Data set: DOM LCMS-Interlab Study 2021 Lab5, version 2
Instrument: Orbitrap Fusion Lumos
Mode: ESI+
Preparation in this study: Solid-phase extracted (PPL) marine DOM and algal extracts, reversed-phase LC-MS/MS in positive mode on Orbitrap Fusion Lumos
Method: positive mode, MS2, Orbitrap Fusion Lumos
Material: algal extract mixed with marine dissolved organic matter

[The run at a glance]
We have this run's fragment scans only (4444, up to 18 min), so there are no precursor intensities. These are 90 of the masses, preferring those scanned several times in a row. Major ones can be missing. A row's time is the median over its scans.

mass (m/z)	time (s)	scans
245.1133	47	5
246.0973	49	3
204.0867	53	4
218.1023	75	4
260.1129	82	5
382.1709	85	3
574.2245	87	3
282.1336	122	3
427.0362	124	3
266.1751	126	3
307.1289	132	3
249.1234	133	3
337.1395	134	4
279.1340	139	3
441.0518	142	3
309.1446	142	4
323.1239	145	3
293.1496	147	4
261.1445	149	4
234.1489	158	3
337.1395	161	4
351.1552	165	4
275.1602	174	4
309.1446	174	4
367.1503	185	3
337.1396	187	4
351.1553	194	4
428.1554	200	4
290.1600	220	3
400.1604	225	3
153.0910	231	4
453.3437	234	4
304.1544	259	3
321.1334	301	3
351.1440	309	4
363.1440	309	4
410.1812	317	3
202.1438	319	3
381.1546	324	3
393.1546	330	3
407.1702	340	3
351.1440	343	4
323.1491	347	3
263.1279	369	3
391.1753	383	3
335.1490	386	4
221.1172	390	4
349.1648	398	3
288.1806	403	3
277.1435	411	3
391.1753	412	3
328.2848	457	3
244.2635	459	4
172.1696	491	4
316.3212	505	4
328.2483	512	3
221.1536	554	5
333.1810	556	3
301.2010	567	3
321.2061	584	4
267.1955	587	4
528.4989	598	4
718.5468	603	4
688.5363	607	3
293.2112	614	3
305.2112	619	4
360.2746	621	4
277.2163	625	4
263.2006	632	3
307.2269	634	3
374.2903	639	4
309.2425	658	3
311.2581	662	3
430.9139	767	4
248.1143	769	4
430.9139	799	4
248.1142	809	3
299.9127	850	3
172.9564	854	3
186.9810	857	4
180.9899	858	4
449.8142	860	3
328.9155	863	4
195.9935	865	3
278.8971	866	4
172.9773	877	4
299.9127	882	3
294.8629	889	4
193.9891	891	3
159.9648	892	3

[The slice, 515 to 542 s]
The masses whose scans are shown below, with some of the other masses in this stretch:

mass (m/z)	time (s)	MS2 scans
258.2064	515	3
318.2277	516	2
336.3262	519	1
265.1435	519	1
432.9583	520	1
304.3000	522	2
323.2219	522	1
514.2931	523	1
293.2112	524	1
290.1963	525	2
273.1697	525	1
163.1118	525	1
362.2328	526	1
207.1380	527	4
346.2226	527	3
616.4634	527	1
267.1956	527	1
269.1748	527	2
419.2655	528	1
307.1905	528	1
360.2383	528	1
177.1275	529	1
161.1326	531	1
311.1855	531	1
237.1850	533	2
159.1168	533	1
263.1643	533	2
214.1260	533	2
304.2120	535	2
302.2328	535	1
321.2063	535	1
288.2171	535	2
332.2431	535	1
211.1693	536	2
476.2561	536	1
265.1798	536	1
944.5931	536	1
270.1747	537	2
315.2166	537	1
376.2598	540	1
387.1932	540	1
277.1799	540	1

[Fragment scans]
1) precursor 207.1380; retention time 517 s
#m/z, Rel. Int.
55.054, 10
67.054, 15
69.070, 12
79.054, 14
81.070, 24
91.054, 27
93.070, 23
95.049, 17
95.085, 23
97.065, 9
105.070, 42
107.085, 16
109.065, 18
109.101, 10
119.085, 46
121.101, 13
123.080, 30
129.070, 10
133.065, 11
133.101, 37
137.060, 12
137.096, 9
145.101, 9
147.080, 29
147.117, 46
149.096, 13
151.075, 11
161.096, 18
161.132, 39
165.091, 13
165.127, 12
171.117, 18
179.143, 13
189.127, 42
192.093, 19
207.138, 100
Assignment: Composition C13H19O2+; not identified further.

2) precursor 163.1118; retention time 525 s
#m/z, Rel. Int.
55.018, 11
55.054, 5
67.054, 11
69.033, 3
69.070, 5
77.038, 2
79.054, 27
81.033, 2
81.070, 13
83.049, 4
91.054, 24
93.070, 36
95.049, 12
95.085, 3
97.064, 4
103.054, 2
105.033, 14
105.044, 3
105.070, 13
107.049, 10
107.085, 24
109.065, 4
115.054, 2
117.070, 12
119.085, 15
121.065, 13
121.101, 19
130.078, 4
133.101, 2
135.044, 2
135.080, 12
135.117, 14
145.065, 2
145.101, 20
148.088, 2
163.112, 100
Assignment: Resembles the [M+H-2H2O]+ spectrum of Dihydrojasmonic Acid (CCCCCC1C(=O)CCC1CC(=O)O, m/z 177.1274); the precursor differs by -CH2. That gives C11H15O+. Treat the relationship as a lead only.

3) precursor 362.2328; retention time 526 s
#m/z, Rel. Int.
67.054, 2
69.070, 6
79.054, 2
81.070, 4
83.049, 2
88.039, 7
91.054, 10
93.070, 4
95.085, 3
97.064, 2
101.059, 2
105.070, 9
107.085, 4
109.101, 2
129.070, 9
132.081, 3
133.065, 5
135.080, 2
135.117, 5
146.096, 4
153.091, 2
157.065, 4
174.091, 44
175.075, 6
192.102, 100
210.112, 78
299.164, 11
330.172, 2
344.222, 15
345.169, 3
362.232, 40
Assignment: Fragments: 210.112 C11H16NO3+, 192.102 C11H14NO2+, 174.091 C11H12NO+. Likely formula C21H31NO4 ([M+H]+, ion C21H32NO4+).

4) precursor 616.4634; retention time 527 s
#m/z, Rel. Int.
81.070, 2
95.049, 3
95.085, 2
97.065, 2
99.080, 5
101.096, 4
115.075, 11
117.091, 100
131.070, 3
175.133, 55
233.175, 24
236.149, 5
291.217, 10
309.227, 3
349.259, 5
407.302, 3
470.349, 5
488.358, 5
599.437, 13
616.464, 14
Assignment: Peaks explained: 175.133 C9H19O3+, 117.091 C6H13O2+. [M+NH4]+ of C30H62O11: PPG (10), CC(O)COC(C)COC(C)COC(C)COC(C)COC(C)COC(C)COC(C)COC(C)COC(C)CO, or an isomer much like it. Likely class: Organooxygen compounds.
Ranked candidates for C30H62O11 [M+NH4]+: PPG (10), CC(O)COC(C)COC(C)COC(C)COC(C)COC(C)COC(C)COC(C)COC(C)COC(C)CO, p=0.47; CC(O)COC(C)COC(C)COC(C)COC(C)COCC(C)OCC(C)OCC(C)OCC(C)OCC(C)O, p=0.10; other, p=0.43

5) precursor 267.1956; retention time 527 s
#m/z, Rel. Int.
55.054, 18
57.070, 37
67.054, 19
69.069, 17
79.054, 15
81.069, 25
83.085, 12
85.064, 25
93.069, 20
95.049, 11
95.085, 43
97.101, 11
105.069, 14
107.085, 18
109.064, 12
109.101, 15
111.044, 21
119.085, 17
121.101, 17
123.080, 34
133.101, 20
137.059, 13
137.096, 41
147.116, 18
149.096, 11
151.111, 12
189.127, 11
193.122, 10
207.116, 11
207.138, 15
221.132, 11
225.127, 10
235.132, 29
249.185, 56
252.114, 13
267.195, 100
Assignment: Assigned ions: 249.185 C16H25O2+, 137.096 C9H13O+, 95.085 C7H11+. Likely formula C16H26O3 ([M+H]+, ion C16H27O3+).
Ranked candidates for C16H26O3 [M+H]+: 9-(5-propylfuran-2-yl)nonanoic acid, CCCc1ccc(CCCCCCCCC(=O)O)o1, p=0.16; 5-Butyl-2-furanoctanoic acid, CCCCc1ccc(CCCCCCCC(=O)O)o1, p=0.13; other, p=0.71

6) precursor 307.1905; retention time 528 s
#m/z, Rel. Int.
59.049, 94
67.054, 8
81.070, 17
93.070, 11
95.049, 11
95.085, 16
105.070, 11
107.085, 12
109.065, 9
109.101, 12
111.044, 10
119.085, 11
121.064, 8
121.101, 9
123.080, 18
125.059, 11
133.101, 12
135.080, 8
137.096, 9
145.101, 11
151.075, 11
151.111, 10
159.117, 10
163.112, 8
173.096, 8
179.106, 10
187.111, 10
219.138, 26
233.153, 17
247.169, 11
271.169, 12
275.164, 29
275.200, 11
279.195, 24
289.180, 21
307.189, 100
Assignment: Assigned product ions: 275.164 C17H23O3+, 219.138 C14H19O2+, 59.049 C3H7O+. Composition C18H27O4+; not identified further.

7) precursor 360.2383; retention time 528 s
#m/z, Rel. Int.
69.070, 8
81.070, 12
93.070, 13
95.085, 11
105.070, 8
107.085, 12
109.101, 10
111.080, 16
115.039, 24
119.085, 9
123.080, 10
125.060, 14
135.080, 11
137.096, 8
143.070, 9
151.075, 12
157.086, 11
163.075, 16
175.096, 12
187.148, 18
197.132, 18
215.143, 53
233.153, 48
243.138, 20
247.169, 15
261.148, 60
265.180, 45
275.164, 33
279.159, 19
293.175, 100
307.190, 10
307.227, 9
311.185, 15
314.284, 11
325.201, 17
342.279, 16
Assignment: Likely formula C18H30O6 ([M+NH4]+, ion C18H34NO6+).

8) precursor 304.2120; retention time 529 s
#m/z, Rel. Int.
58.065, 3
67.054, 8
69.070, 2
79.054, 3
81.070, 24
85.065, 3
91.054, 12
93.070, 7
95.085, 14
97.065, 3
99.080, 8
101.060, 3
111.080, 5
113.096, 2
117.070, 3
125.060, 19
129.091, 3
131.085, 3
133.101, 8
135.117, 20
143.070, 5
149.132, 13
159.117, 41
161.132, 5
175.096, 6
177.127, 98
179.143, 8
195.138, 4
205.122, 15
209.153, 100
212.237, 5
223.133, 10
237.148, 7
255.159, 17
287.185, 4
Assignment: Composition C15H30NO5+; not identified further.

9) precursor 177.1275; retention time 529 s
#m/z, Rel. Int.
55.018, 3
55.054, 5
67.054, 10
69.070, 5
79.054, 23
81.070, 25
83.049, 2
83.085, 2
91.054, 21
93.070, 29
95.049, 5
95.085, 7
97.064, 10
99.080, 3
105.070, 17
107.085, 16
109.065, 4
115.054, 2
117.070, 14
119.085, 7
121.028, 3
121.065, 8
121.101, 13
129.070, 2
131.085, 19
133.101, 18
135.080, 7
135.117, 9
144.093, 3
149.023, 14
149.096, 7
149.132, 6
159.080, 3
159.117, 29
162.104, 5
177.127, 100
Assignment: Composition C12H17O+; not identified further.

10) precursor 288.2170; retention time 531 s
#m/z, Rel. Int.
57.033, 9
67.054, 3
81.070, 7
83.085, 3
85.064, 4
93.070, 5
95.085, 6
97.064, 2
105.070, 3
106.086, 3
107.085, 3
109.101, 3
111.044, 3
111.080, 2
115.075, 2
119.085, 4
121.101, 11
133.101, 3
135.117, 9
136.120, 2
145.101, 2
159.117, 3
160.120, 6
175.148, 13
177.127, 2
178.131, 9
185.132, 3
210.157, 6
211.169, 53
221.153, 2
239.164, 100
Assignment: Likely formula C15H26O4 ([M+NH4]+, ion C15H30NO4+).

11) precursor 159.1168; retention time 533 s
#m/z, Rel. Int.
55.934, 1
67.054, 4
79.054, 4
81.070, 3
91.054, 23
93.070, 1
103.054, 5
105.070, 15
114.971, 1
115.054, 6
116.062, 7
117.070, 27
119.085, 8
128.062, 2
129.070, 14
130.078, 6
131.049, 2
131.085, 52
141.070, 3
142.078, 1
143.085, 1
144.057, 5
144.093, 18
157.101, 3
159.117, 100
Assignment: Composition C12H15+; not identified further.

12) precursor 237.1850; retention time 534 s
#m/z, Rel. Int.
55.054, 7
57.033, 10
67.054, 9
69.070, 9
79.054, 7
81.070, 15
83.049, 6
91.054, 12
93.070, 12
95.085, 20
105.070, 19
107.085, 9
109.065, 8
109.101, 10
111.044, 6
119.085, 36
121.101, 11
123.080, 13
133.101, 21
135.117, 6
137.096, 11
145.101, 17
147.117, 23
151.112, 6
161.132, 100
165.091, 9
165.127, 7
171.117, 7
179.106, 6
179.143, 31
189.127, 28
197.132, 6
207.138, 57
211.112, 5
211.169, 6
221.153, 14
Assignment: Assigned ions: 207.138 C13H19O2+, 189.127 C13H17O+, 179.143 C12H19O+, 161.132 C12H17+, 147.117 C11H15+, 119.085 C9H11+. Composition C15H25O2+; not identified further.

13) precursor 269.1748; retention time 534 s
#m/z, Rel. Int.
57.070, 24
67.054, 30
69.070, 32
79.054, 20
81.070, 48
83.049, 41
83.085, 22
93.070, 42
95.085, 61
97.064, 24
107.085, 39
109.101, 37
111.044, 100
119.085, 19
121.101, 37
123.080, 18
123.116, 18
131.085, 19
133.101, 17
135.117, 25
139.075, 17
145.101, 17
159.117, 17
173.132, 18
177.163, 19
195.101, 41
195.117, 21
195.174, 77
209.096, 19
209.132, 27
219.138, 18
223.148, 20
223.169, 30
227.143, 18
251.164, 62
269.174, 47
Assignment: Assigned ions: 195.174 C13H23O+, 111.044 C6H7O2+. Composition C15H25O4+; not identified further.

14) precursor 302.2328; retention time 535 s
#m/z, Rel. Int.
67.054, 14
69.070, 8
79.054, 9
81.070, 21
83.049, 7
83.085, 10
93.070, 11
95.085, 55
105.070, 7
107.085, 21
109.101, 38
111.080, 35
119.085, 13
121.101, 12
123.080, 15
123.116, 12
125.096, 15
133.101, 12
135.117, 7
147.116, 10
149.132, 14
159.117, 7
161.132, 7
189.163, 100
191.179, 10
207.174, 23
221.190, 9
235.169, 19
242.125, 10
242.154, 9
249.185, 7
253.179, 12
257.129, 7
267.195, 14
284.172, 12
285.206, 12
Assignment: Composition C16H32NO4+; not identified further.

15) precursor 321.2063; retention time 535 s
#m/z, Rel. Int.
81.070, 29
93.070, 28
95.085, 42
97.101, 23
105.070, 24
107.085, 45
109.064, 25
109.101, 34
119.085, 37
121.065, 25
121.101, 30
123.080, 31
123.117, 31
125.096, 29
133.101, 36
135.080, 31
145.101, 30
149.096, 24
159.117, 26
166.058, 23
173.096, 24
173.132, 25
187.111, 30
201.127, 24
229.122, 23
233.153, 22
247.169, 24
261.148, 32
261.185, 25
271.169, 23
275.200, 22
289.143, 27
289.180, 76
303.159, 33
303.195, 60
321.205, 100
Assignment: Composition C19H29O4+; not identified further.

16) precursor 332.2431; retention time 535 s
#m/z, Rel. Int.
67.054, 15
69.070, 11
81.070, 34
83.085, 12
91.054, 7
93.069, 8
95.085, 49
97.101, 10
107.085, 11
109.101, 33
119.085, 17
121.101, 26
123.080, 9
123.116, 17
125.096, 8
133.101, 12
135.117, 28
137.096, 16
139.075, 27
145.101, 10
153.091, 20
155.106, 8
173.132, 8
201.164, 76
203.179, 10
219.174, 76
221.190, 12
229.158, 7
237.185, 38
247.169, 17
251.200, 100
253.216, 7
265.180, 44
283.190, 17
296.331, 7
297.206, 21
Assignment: Composition C17H34NO5+; not identified further.

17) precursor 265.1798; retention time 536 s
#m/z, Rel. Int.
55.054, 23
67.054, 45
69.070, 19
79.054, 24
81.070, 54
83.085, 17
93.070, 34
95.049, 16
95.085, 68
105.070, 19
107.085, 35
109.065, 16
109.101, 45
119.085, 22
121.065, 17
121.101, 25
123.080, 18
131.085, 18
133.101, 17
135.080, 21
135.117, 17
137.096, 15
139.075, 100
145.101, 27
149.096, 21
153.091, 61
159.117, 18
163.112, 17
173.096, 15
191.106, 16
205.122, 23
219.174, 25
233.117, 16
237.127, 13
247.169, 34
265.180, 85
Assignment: Composition C16H25O3+; not identified further.

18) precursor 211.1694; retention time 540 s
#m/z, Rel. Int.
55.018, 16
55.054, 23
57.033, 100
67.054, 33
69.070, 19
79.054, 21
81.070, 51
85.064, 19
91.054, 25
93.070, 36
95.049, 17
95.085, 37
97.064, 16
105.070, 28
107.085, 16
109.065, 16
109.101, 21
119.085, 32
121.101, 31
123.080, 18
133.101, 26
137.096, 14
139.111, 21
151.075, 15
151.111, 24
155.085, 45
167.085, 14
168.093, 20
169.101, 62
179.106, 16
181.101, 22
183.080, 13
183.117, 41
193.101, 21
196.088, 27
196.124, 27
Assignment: Likely formula C13H22O2 ([M+H]+, ion C13H23O2+).

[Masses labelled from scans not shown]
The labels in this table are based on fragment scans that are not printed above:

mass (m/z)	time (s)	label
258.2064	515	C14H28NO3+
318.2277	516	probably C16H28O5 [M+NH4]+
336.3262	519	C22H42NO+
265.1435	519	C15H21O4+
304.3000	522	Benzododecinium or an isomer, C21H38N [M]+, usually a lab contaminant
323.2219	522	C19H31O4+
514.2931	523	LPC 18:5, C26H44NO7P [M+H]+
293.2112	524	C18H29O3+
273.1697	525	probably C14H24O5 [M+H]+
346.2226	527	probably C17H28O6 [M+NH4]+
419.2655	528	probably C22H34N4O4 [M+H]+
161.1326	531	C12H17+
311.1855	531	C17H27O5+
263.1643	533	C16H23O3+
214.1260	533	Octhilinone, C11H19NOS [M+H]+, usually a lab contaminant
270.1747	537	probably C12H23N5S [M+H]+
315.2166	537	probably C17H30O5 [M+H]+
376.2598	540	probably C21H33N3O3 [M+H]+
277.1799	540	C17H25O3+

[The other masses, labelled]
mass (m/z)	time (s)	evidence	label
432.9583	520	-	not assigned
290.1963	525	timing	probably [M+NH4]+ of the molecule that gives 273.1697 (C14H24O5)
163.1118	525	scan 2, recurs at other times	C11H15O+ (perhaps background, or a peak's tail)
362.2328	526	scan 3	probably C21H31NO4 [M+H]+
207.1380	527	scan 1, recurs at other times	C13H19O2+ (perhaps background, or a peak's tail)
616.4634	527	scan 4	PPG (10) or an isomer, C30H62O11 [M+NH4]+, usually a lab contaminant
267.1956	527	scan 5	probably C16H26O3 [M+H]+
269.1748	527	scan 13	C15H25O4+
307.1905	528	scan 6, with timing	probably [M+H-2H2O]+ of the molecule that gives 360.2383 (C18H30O6)
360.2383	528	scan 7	probably C18H30O6 [M+NH4]+
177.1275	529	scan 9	C12H17O+
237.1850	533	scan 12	C15H25O2+
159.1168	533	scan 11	C12H15+
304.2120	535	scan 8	C15H30NO5+
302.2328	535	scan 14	C16H32NO4+
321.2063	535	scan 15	C19H29O4+
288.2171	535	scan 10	probably C15H26O4 [M+NH4]+
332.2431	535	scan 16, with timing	probably [M+NH4]+ of the molecule that gives 315.2166 (C17H30O5)
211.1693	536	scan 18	probably C13H22O2 [M+H]+
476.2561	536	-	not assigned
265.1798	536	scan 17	C16H25O3+
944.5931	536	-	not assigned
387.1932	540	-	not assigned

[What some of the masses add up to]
- At 525 s, 2 masses probably come from one molecule, C14H24O5: 273.1697 [M+H]+ and 290.1963 [M+NH4]+.
- At 528 s, 2 masses probably come from one molecule, C18H30O6: 360.2383 [M+NH4]+ and 307.1905 [M+H-2H2O]+.
- At 537 s, 2 masses probably come from one molecule, C17H30O5: 315.2166 [M+H]+ and 332.2431 [M+NH4]+.